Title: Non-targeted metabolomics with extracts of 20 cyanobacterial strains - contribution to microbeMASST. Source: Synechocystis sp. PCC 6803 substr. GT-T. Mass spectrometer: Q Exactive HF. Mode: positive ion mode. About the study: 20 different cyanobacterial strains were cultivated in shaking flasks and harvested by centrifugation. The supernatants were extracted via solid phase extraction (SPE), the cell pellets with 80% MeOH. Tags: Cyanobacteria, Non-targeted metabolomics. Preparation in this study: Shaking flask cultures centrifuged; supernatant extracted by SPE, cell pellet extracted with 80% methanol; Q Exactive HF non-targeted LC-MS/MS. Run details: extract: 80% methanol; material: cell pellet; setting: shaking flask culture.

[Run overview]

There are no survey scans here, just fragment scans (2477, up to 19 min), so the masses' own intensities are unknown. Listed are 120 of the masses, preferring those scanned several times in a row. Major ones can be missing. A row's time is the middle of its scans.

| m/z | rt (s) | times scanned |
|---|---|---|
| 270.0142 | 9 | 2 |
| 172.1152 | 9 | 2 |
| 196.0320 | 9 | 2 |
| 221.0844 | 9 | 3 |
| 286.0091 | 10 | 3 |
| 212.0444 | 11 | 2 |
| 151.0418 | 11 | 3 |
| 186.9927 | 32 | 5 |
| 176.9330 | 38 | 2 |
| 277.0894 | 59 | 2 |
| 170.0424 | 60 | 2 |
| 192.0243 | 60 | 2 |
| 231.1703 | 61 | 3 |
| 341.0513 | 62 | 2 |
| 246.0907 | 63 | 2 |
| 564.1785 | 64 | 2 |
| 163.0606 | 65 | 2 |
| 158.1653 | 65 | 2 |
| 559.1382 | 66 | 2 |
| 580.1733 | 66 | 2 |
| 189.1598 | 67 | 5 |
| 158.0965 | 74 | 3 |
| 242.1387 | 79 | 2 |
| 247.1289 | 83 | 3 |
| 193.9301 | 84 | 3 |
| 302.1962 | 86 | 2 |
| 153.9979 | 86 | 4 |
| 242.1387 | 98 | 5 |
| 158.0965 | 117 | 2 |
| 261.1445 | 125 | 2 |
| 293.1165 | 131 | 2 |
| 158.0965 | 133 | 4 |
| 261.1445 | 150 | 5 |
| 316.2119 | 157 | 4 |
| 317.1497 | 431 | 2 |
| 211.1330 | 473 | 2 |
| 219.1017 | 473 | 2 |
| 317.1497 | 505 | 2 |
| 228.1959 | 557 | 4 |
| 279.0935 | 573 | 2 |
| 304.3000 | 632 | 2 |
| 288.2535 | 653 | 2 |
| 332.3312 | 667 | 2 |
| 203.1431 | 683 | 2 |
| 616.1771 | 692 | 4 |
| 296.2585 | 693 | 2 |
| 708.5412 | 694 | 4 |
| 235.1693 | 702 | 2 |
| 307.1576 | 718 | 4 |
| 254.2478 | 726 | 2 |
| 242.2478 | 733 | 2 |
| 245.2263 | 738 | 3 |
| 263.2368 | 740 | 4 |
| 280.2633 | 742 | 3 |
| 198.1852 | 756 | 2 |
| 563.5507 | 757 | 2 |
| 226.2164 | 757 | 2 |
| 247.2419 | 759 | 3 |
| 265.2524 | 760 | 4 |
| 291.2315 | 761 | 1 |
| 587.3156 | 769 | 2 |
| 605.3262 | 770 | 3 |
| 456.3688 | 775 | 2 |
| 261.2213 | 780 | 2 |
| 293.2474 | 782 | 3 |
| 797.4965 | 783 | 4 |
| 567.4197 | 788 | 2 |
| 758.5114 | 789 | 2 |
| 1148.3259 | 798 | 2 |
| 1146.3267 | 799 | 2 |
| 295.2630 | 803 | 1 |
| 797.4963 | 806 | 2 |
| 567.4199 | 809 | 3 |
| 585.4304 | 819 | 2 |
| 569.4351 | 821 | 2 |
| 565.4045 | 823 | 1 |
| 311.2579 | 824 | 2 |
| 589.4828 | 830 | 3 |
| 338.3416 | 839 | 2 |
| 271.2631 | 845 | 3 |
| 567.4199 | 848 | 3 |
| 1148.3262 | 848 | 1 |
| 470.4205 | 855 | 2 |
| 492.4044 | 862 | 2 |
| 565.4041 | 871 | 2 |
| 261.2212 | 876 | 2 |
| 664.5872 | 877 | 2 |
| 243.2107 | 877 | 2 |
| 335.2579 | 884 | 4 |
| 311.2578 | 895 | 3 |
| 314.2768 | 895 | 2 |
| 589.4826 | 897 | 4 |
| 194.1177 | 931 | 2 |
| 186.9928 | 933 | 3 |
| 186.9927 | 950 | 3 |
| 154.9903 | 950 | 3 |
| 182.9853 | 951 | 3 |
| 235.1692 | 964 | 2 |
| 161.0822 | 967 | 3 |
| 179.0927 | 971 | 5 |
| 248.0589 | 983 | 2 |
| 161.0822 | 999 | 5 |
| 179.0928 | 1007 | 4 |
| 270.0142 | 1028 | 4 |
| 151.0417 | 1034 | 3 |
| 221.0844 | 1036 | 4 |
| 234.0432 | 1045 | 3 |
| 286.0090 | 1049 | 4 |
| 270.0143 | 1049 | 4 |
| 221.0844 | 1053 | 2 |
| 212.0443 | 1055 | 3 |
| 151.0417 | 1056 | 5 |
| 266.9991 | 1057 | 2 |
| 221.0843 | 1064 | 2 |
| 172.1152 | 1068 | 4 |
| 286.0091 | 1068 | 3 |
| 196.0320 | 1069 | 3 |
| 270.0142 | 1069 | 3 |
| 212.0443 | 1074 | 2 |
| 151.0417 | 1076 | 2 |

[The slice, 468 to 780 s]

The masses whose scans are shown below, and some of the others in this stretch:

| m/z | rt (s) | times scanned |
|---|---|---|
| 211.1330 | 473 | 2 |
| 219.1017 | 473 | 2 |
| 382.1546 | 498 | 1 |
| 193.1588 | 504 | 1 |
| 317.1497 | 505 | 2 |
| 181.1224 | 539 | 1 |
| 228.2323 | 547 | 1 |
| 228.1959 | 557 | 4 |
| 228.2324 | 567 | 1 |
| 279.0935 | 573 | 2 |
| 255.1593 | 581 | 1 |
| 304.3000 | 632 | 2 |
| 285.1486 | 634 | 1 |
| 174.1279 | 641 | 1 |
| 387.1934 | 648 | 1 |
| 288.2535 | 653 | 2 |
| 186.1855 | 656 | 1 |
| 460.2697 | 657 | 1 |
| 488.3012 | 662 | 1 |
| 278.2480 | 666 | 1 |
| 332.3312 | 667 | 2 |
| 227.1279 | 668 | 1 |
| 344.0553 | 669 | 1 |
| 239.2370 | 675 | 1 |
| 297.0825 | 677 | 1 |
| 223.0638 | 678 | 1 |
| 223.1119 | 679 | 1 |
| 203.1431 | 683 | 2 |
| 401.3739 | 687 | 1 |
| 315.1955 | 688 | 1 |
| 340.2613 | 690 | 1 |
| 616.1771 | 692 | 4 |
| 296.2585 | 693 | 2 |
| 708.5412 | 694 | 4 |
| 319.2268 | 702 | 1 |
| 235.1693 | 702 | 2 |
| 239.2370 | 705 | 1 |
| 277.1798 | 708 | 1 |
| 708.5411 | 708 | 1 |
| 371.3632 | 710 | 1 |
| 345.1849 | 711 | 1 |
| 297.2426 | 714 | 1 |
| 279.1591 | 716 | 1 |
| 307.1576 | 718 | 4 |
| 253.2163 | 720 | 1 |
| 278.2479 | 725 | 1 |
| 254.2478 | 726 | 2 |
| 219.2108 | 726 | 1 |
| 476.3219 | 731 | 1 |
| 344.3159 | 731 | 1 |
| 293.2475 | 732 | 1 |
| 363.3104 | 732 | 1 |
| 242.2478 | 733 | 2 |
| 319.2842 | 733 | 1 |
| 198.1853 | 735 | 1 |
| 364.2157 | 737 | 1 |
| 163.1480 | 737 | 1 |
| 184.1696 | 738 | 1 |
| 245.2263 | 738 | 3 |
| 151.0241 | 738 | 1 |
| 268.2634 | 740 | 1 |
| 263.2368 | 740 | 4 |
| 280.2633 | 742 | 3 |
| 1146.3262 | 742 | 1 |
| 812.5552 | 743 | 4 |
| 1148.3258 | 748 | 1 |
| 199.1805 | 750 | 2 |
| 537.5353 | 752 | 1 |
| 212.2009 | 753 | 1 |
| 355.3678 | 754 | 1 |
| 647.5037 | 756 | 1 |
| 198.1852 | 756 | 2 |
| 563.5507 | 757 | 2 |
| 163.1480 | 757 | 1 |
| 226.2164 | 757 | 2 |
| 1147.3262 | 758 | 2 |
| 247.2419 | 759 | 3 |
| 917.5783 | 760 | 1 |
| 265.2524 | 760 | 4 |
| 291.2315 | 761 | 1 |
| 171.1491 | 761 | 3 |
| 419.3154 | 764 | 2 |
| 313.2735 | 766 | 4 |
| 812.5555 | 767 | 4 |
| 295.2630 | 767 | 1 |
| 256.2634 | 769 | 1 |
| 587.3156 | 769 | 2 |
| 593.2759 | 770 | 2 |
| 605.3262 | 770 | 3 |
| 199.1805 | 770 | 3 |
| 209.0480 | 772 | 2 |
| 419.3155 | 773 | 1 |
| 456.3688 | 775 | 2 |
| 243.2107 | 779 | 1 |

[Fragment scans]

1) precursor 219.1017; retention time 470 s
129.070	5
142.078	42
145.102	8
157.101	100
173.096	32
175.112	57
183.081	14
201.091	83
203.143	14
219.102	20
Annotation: C13H15O3+; most likely C13H14O3 as [M+H]+. No structure assigned. Confidence 0.71.
Peaks: 219.102 C13H15O3+ (precursor); 201.091 C13H13O2+; 183.081 C13H11O+; 175.112 C12H15O+; 173.096 C12H13O+; 157.101 C12H13+; 145.102 C11H13+; 142.078 C11H10+•; 129.070 C10H9+

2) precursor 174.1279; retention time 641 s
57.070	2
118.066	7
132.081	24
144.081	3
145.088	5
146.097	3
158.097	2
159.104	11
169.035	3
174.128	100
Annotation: C12H16N+; most likely C12H15N as [M+H]+. No structure assigned. Confidence 0.79.
Peaks: 174.128 C12H16N+ (precursor); 159.104 C11H13N+•; 158.097 C11H12N+; 146.097 C10H12N+; 145.088 C10H11N+•; 144.081 C10H10N+; 132.081 C9H10N+; 118.066 C8H8N+; 57.070 C4H9+
Candidates for C12H15N [M+H]+, with the chance of each: 2,2,4-Trimethyl-1,2-dihydroquinoline, CC1=CC(C)(C)Nc2ccccc21, p=0.34; 3-tert-butyl-1H-indole, CC(C)(C)c1c[nH]c2ccccc12, p=0.06; 2-tert-butyl-3H-indole, CC(C)(C)C1=Nc2ccccc2C1, p=0.04; none of these, p=0.56

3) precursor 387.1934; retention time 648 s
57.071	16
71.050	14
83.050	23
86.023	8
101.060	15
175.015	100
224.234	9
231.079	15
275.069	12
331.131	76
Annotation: Precursor loses C4H8 to 331.131. Candidate ion formulas, none certain: C19H32O6P+ 0.54. The first would be C19H31O6P as [M+H]+. If C19H32O6P+: assigned ions: 331.131 C15H24O6P+, 275.069 C11H16O6P+, 231.079 C10H16O4P+, 175.015 C6H8O4P+, 101.060 C5H9O2+, 83.050 C5H7O+, 71.050 C4H7O+, 57.071 C4H9+.

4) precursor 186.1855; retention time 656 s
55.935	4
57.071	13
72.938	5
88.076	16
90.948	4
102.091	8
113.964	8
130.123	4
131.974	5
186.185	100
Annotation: Tentatively undecanamide, CCCCCCCCCCC(N)=O or a related isomer (C11H23NO, [M+H]+). Confidence 0.62.
Peaks: 186.185 C11H24NO+ (precursor); 130.123 C7H16NO+; 102.091 C5H12NO+; 88.076 C4H10NO+; 57.071 C4H9+

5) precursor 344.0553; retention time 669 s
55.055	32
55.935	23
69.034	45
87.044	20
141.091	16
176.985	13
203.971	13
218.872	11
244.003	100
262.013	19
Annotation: Reads as iron adduct ion (FeC13H20O7+). Confidence 0.55.

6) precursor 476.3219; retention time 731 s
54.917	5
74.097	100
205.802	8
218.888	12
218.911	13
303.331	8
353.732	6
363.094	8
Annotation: Low-mass fragments fit 74.097 C4H12N+. Candidate ion formulas, none certain: C24H46NO8+ 0.10.

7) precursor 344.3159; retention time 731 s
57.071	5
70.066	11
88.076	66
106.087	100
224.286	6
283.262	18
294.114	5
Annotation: Likely N,N-bis(2-hydroxyethyl)hexadecanamide, CCCCCCCCCCCCCCCC(=O)N(CCO)CCO or a close isomer (C20H41NO3, [M+H]+). Confidence 0.77.
Peaks: 106.087 C4H12NO2+; 88.076 C4H10NO+; 70.066 C4H8N+; 57.071 C4H9+

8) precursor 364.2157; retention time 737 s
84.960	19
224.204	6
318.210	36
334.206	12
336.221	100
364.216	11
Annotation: Precursor loses CO to 336.221, CH2O to 334.206, CH2O2 to 318.210. Candidate ion formulas, none certain: C17H34NO5S+ 0.83. The first would be C17H33NO5S as [M+H]+. If C17H34NO5S+: assigned product ions: 336.221 C16H34NO4S+, 334.206 C16H32NO4S+, 318.210 C16H32NO3S+.

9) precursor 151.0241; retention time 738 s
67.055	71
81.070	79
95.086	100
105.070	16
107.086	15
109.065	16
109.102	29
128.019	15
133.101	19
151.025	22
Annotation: No confident match or formula.

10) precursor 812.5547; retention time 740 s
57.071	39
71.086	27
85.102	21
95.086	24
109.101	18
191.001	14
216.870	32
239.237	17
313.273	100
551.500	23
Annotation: Likely the lipid SQDG 32:0 (C41H78O12S, [M+NH4]+).

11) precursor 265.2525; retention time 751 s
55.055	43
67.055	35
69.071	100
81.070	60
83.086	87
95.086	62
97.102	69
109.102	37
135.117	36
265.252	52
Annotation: The ion is C18H33O+. Confidence 1.00.
Peaks: 265.252 C18H33O+ (precursor); 135.117 C10H15+; 109.102 C8H13+; 97.102 C7H13+; 95.086 C7H11+; 83.086 C6H11+; 81.070 C6H9+; 69.071 C5H9+; 67.055 C5H7+; 55.055 C4H7+

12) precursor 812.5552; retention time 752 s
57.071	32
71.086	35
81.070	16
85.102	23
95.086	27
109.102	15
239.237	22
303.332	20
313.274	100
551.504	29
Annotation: The fragments point to sulfoquinovosyldiacylglycerol: SQDG 16:0_16:0, C41H78O12S, [M+NH4]+.
Peaks: 551.504 C35H67O4+; 313.274 C19H37O3+; 239.237 C16H31O+; 109.102 C8H13+; 95.086 C7H11+; 85.102 C6H13+; 81.070 C6H9+; 71.086 C5H11+; 57.071 C4H9+

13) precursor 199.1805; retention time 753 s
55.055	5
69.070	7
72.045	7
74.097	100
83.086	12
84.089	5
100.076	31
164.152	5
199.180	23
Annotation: C11H23N2O+; most likely C11H22N2O as [M+H]+. No structure assigned. Confidence 0.94.
Peaks: 199.180 C11H23N2O+ (precursor); 100.076 C5H10NO+; 83.086 C6H11+; 74.097 C4H12N+; 72.045 C3H6NO+; 69.070 C5H9+; 55.055 C4H7+
Candidates for C11H22N2O [M+H]+, with the chance of each: 3-cyclohexyl-1,1-diethylurea, CCN(CC)C(=O)NC1CCCCC1, p=0.20; none of these, p=0.80

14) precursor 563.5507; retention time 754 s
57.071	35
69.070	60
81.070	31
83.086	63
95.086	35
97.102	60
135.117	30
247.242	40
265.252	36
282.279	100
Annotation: The ion is C36H71N2O2+. Confidence 1.00.
Peaks: 247.242 C18H31+; 135.117 C10H15+; 97.102 C7H13+; 95.086 C7H11+; 83.086 C6H11+; 81.070 C6H9+; 69.070 C5H9+; 57.071 C4H9+

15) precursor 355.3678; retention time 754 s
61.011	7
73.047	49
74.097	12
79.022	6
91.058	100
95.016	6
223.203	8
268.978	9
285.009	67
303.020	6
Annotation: Reads as siloxane background ion. Confidence 0.95.

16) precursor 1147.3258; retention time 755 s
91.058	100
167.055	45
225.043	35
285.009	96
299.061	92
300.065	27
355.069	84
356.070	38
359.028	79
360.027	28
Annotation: Reads as siloxane background ion. Confidence 0.95.

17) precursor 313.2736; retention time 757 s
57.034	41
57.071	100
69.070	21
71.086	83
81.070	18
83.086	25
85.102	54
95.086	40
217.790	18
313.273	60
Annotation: The ion is C19H37O3+. Confidence 1.00.
Peaks: 313.273 C19H37O3+ (precursor); 95.086 C7H11+; 85.102 C6H13+; 83.086 C6H11+; 81.070 C6H9+; 71.086 C5H11+; 69.070 C5H9+; 57.071 C4H9+; 57.034 C3H5O+

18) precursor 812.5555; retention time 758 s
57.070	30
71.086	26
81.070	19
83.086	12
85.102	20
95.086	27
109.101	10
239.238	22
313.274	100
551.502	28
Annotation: Fragments are those of a sulfoquinovosyldiacylglycerol. Mass fits SQDG 16:0_16:0, C41H78O12S, as [M+NH4]+. Branching and the place of the chain on the backbone are not determined.
Peaks: 313.274 C19H37O3+; 239.238 C16H31O+; 109.101 C8H13+; 95.086 C7H11+; 85.102 C6H13+; 83.086 C6H11+; 81.070 C6H9+; 71.086 C5H11+; 57.070 C4H9+

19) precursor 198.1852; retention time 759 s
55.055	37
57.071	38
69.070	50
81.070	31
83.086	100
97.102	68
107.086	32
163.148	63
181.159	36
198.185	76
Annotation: The ion is C12H24NO+. Confidence 1.00. Class: Fatty Acyls.
Peaks: 198.185 C12H24NO+ (precursor); 181.159 C12H21O+; 163.148 C12H19+; 107.086 C8H11+; 97.102 C7H13+; 83.086 C6H11+; 81.070 C6H9+; 69.070 C5H9+; 57.071 C4H9+; 55.055 C4H7+
Candidates for C12H25NO2 [M+H-H2O]+, with the chance of each: 3-hydroxydodecanamide, CCCCCCCCCC(O)CC(N)=O, p=0.07; CCCCCCC(O)CCCCC(N)=O (in silico), p=0.03; none of these, p=0.90

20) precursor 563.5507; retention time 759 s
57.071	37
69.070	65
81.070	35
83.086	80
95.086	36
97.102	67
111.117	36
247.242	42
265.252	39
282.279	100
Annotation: The ion is C36H71N2O2+. Confidence 1.00.
Peaks: 265.252 C18H33O+; 247.242 C18H31+; 111.117 C8H15+; 97.102 C7H13+; 95.086 C7H11+; 83.086 C6H11+; 81.070 C6H9+; 69.070 C5H9+; 57.071 C4H9+

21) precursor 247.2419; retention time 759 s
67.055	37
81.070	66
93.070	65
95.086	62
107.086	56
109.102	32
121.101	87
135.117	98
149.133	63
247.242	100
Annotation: The ion is C18H31+. Confidence 1.00.
Peaks: 247.242 C18H31+ (precursor); 149.133 C11H17+; 135.117 C10H15+; 121.101 C9H13+; 109.102 C8H13+; 107.086 C8H11+; 95.086 C7H11+; 93.070 C7H9+; 81.070 C6H9+; 67.055 C5H7+

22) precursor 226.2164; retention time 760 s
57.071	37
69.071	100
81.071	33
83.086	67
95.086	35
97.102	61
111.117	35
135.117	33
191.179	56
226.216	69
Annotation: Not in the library, but it fragments like FA 18:1 amide offset by -56.0626 = -C4H8. Ion C14H28NO+, neutral C14H27NO. Reads as C4H8 fewer (shorter chain).
Peaks: 226.216 C14H28NO+ (precursor); 191.179 C14H23+; 111.117 C8H15+; 97.102 C7H13+; 95.086 C7H11+; 83.086 C6H11+; 81.071 C6H9+; 69.071 C5H9+; 57.071 C4H9+

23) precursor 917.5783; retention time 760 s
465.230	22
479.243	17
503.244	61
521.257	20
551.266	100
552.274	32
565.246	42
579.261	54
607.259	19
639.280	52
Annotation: Best ion formula, uncertain: C56H77N4O7+. Confidence 0.54.
Peaks: 579.261 C34H35N4O5+; 565.246 C33H33N4O5+; 552.274 C30H38N3O7+; 551.266 C33H35N4O4+; 521.257 C32H33N4O3+; 479.243 C29H35O6+
Candidates for C56H76N4O7 [M+H]+, with the chance of each: C=Cc1c(C)c2cc3nc(c4c5nc(cc6[nH]c(cc1[nH]2)c(C)c6CC)C(C)=C5C(=O)OC4(OC)C(=O)OC)C(CCC(=O)OCC=C(C)CCCC(C)CCCC(C)CCCC(C)C)C3C, p=0.27; C=Cc1c2[nH]c(c1C)C=C1N=C(C(=C(O)C(=O)OC)C3=NC(=CC4=NC(=C2)C(C)=C4CC)C(C)=C3C(=O)OC)C(CCC(=O)OCC=C(C)CCCC(C)CCCC(C)CCCC(C)C)C1C, p=0.04; none of these, p=0.69

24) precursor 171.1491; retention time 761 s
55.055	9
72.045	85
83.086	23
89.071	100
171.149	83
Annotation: C9H19N2O+; most likely C9H18N2O as [M+H]+. No structure assigned. Confidence 0.91.
Peaks: 171.149 C9H19N2O+ (precursor); 89.071 C3H9N2O+; 83.086 C6H11+; 72.045 C3H6NO+; 55.055 C4H7+
Candidates for C9H18N2O [M+H]+, with the chance of each: 3-Cyclohexyl-1,1-dimethylurea, CN(C)C(=O)NC1CCCCC1, p=0.28; none of these, p=0.72

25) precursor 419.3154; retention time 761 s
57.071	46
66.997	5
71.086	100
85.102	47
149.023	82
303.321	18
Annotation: Formula only (level 4): C26H42O4, [M+H]+.
Peaks: 149.023 C8H5O3+; 85.102 C6H13+; 71.086 C5H11+; 57.071 C4H9+

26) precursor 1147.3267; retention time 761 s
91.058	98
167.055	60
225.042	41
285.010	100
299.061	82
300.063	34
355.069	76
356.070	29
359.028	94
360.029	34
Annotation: Reads as siloxane background ion. Confidence 0.95.

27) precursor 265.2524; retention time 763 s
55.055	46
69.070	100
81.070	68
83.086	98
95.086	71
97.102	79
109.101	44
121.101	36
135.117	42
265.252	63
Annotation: The ion is C18H33O+. Confidence 1.00.
Peaks: 265.252 C18H33O+ (precursor); 135.117 C10H15+; 121.101 C9H13+; 109.101 C8H13+; 97.102 C7H13+; 95.086 C7H11+; 83.086 C6H11+; 81.070 C6H9+; 69.070 C5H9+; 55.055 C4H7+

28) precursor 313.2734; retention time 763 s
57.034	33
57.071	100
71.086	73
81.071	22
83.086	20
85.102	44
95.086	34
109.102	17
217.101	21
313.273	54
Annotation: The ion is C19H37O3+. Confidence 1.00. Class: Glycerolipids.
Peaks: 313.273 C19H37O3+ (precursor); 109.102 C8H13+; 95.086 C7H11+; 85.102 C6H13+; 83.086 C6H11+; 81.071 C6H9+; 71.086 C5H11+; 57.071 C4H9+; 57.034 C3H5O+

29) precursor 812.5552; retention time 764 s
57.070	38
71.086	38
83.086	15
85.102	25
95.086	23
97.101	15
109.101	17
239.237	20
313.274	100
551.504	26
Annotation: Lipid: SQDG 16:0_16:0 (C41H78O12S, [M+NH4]+). The spectrum gives chain length, not branching or attachment site.
Peaks: 551.504 C35H67O4+; 313.274 C19H37O3+; 239.237 C16H31O+; 109.101 C8H13+; 97.101 C7H13+; 95.086 C7H11+; 85.102 C6H13+; 83.086 C6H11+; 71.086 C5H11+; 57.070 C4H9+

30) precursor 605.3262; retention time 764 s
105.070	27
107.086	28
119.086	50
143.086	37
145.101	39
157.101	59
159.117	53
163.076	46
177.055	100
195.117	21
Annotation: Level 4: C40H44O5 | [M+H]+.
Peaks: 195.117 C15H15+; 177.055 C10H9O3+; 163.076 C10H11O2+; 159.117 C12H15+; 157.101 C12H13+; 145.101 C11H13+; 143.086 C11H11+; 119.086 C9H11+; 107.086 C8H11+; 105.070 C8H9+

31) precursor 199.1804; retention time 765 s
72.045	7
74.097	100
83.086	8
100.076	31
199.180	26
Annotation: C11H23N2O+; most likely C11H22N2O as [M+H]+. No structure assigned. Confidence 0.96.
Peaks: 199.180 C11H23N2O+ (precursor); 100.076 C5H10NO+; 83.086 C6H11+; 74.097 C4H12N+; 72.045 C3H6NO+
Candidates for C11H22N2O [M+H]+, with the chance of each: 3-cyclohexyl-1,1-diethylurea, CCN(CC)C(=O)NC1CCCCC1, p=0.20; none of these, p=0.80

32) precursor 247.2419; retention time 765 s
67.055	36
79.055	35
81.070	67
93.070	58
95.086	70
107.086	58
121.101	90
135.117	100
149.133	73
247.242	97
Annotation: The ion is C18H31+. Confidence 1.00.
Peaks: 247.242 C18H31+ (precursor); 149.133 C11H17+; 135.117 C10H15+; 121.101 C9H13+; 107.086 C8H11+; 95.086 C7H11+; 93.070 C7H9+; 81.070 C6H9+; 79.055 C6H7+; 67.055 C5H7+

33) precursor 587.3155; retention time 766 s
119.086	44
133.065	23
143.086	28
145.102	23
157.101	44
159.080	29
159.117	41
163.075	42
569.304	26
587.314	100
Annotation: Elutes with scan 30, and the two masses fit one molecule, C40H44O5, as [M+H]+ there and [M+H-H2O]+ here. That would make the ion C40H43O4+.
Peaks: 587.314 C40H43O4+ (precursor); 163.075 C10H11O2+; 159.117 C12H15+; 159.080 C11H11O+; 157.101 C12H13+; 145.102 C11H13+; 143.086 C11H11+; 133.065 C9H9O+; 119.086 C9H11+

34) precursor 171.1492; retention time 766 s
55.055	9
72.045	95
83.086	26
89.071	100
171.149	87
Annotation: C9H19N2O+; most likely C9H18N2O as [M+H]+. No structure assigned. Confidence 0.90.
Peaks: 171.149 C9H19N2O+ (precursor); 89.071 C3H9N2O+; 83.086 C6H11+; 72.045 C3H6NO+; 55.055 C4H7+
Candidates for C9H18N2O [M+H]+, with the chance of each: 3-Cyclohexyl-1,1-dimethylurea, CN(C)C(=O)NC1CCCCC1, p=0.28; none of these, p=0.72

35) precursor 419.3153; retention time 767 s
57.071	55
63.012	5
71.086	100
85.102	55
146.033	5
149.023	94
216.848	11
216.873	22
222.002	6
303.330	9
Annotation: Candidate ion formulas, none certain: C26H43O4+ 0.86. The first would be C26H42O4 as [M+H]+. If C26H43O4+: fragment formulas: 149.023 C8H5O3+, 85.102 C6H13+, 71.086 C5H11+, 57.071 C4H9+.

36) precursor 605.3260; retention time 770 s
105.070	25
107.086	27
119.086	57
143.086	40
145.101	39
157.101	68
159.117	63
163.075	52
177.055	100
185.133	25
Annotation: Candidate ion formulas, none certain: C40H45O5+ 0.86. The first would be C40H44O5 as [M+H]+. If C40H45O5+: assigned ions: 185.133 C14H17+, 177.055 C10H9O3+, 163.075 C10H11O2+, 159.117 C12H15+, 157.101 C12H13+, 145.101 C11H13+, 143.086 C11H11+, 119.086 C9H11+, 107.086 C8H11+, 105.070 C8H9+.

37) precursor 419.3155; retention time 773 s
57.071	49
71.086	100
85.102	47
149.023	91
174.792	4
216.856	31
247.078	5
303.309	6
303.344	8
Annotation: Candidate ion formulas, none certain: C26H43O4+ 0.90. The first would be C26H42O4 as [M+H]+. If C26H43O4+: assigned ions: 149.023 C8H5O3+, 85.102 C6H13+, 71.086 C5H11+, 57.071 C4H9+.

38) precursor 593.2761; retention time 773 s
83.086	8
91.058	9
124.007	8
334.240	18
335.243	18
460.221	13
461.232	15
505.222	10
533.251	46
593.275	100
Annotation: Best ion formula, uncertain: C35H37N4O5+. Another ion of the same compound would help confirm this.

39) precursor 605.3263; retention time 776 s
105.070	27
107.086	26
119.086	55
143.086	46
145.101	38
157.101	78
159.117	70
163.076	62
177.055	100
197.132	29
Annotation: Candidate ion formulas, none certain: C40H45O5+ 0.84. The first would be C40H44O5 as [M+H]+. If C40H45O5+: assigned product ions: 197.132 C15H17+, 177.055 C10H9O3+, 163.076 C10H11O2+, 159.117 C12H15+, 157.101 C12H13+, 145.101 C11H13+, 143.086 C11H11+, 119.086 C9H11+, 107.086 C8H11+, 105.070 C8H9+.

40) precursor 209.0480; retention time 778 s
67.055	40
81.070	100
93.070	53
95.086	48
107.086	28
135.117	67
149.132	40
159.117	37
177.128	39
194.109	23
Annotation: Low-mass fragments fit 93.070 C7H9+, 81.070 C6H9+, 67.055 C5H7+.

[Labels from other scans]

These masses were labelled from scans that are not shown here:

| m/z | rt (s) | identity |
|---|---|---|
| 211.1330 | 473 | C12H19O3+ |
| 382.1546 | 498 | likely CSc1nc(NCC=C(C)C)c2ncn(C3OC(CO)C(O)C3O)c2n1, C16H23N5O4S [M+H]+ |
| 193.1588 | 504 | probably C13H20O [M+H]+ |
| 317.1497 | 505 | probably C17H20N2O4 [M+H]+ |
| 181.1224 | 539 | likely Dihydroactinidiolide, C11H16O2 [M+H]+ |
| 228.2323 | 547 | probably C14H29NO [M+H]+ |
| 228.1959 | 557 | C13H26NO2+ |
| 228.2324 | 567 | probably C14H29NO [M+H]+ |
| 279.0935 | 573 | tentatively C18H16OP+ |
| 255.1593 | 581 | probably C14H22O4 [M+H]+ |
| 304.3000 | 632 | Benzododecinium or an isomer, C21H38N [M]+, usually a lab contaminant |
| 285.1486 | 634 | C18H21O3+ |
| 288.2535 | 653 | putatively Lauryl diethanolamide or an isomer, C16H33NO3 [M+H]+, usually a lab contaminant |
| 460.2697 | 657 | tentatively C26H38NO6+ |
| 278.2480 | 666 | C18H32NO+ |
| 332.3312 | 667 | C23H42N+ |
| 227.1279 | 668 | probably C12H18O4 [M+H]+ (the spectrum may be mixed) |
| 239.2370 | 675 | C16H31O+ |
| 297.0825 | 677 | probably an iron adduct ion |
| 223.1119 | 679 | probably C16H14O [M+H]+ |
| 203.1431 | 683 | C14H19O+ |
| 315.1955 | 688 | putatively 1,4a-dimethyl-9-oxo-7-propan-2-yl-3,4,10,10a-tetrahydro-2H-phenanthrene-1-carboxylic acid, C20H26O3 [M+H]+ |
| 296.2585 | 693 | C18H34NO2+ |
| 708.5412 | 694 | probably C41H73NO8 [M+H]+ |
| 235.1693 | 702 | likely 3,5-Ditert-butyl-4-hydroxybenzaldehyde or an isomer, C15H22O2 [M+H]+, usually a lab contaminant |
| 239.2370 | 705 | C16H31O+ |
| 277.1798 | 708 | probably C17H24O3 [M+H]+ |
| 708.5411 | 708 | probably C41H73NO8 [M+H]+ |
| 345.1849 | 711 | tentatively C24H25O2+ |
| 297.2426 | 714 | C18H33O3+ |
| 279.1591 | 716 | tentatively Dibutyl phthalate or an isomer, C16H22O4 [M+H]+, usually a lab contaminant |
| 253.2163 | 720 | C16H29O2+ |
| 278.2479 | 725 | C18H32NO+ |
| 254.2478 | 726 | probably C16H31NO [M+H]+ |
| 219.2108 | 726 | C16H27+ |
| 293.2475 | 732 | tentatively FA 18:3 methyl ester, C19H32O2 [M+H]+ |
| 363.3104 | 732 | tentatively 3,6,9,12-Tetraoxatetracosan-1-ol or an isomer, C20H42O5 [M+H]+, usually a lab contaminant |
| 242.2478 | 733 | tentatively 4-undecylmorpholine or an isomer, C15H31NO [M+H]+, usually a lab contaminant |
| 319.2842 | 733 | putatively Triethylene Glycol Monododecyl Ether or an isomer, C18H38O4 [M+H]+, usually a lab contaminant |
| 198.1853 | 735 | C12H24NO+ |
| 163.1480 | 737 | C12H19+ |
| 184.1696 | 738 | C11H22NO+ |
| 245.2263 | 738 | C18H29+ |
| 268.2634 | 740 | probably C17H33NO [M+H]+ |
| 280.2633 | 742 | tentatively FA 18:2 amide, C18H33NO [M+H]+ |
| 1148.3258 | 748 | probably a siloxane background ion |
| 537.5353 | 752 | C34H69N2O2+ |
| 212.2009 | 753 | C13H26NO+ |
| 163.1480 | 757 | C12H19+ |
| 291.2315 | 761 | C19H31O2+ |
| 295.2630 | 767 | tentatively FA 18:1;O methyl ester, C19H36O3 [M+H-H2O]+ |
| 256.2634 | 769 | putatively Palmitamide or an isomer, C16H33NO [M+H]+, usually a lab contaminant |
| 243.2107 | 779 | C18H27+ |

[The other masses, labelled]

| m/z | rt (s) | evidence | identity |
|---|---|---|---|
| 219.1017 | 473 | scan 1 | probably C13H14O3 [M+H]+ |
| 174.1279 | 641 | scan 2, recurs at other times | probably C12H15N [M+H]+ (perhaps background, or a peak's tail) |
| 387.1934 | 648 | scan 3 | unknown |
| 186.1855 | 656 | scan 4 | tentatively undecanamide or an isomer, C11H23NO [M+H]+ |
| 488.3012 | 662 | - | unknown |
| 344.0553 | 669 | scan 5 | probably an iron adduct ion |
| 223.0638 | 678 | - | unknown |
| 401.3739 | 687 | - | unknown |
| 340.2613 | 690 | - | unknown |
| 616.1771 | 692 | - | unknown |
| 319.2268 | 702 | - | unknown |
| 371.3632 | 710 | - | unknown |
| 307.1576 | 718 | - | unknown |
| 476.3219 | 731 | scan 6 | unknown |
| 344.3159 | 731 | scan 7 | likely N,N-bis(2-hydroxyethyl)hexadecanamide or an isomer, C20H41NO3 [M+H]+, usually a lab contaminant |
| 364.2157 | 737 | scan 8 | unknown |
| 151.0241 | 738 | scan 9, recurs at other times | unknown (perhaps background, or a peak's tail) |
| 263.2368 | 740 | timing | probably [M+H-NH3]+ of the molecule that gives 280.2633 (tentatively FA 18:2 amide) |
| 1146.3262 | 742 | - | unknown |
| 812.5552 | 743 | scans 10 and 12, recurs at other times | likely SQDG 32:0, C41H78O12S [M+NH4]+ (perhaps background, or a peak's tail) |
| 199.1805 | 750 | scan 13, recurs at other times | probably C11H22N2O [M+H]+ (perhaps background, or a peak's tail) |
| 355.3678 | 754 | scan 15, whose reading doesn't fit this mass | unknown |
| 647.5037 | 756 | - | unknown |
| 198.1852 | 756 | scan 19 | C12H24NO+ |
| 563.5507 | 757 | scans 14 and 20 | C36H71N2O2+ |
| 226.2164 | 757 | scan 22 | C14H28NO+ |
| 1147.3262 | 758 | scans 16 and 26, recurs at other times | probably a siloxane background ion (perhaps background, or a peak's tail) |
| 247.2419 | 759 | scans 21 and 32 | C18H31+ |
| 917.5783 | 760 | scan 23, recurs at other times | tentatively C56H77N4O7+ (perhaps background, or a peak's tail) |
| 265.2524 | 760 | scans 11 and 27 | C18H33O+ |
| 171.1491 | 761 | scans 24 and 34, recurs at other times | probably C9H18N2O [M+H]+ (perhaps background, or a peak's tail) |
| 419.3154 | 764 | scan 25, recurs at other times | probably C26H42O4 [M+H]+ (perhaps background, or a peak's tail) |
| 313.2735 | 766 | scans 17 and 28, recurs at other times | C19H37O3+ (perhaps background, or a peak's tail) |
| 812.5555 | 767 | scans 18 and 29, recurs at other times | SQDG 16:0_16:0, C41H78O12S [M+NH4]+ (perhaps background, or a peak's tail) |
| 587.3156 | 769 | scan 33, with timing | probably [M+H-H2O]+ of the molecule that gives 605.3262 (C40H44O5) |
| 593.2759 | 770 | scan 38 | tentatively C35H37N4O5+ |
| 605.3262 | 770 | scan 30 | probably C40H44O5 [M+H]+ |
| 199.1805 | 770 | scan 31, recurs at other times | probably C11H22N2O [M+H]+ (perhaps background, or a peak's tail) |
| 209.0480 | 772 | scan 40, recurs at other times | unknown (perhaps background, or a peak's tail) |
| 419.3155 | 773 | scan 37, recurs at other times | unknown (perhaps background, or a peak's tail) |
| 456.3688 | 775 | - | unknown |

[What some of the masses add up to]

- At 742 s, 2 masses probably come from one molecule, tentatively FA 18:2 amide (C18H33NO): 280.2633 [M+H]+ and 263.2368 [M+H-NH3]+.
- At 770 s, 2 masses probably come from one molecule, C40H44O5: 605.3262 [M+H]+ and 587.3156 [M+H-H2O]+.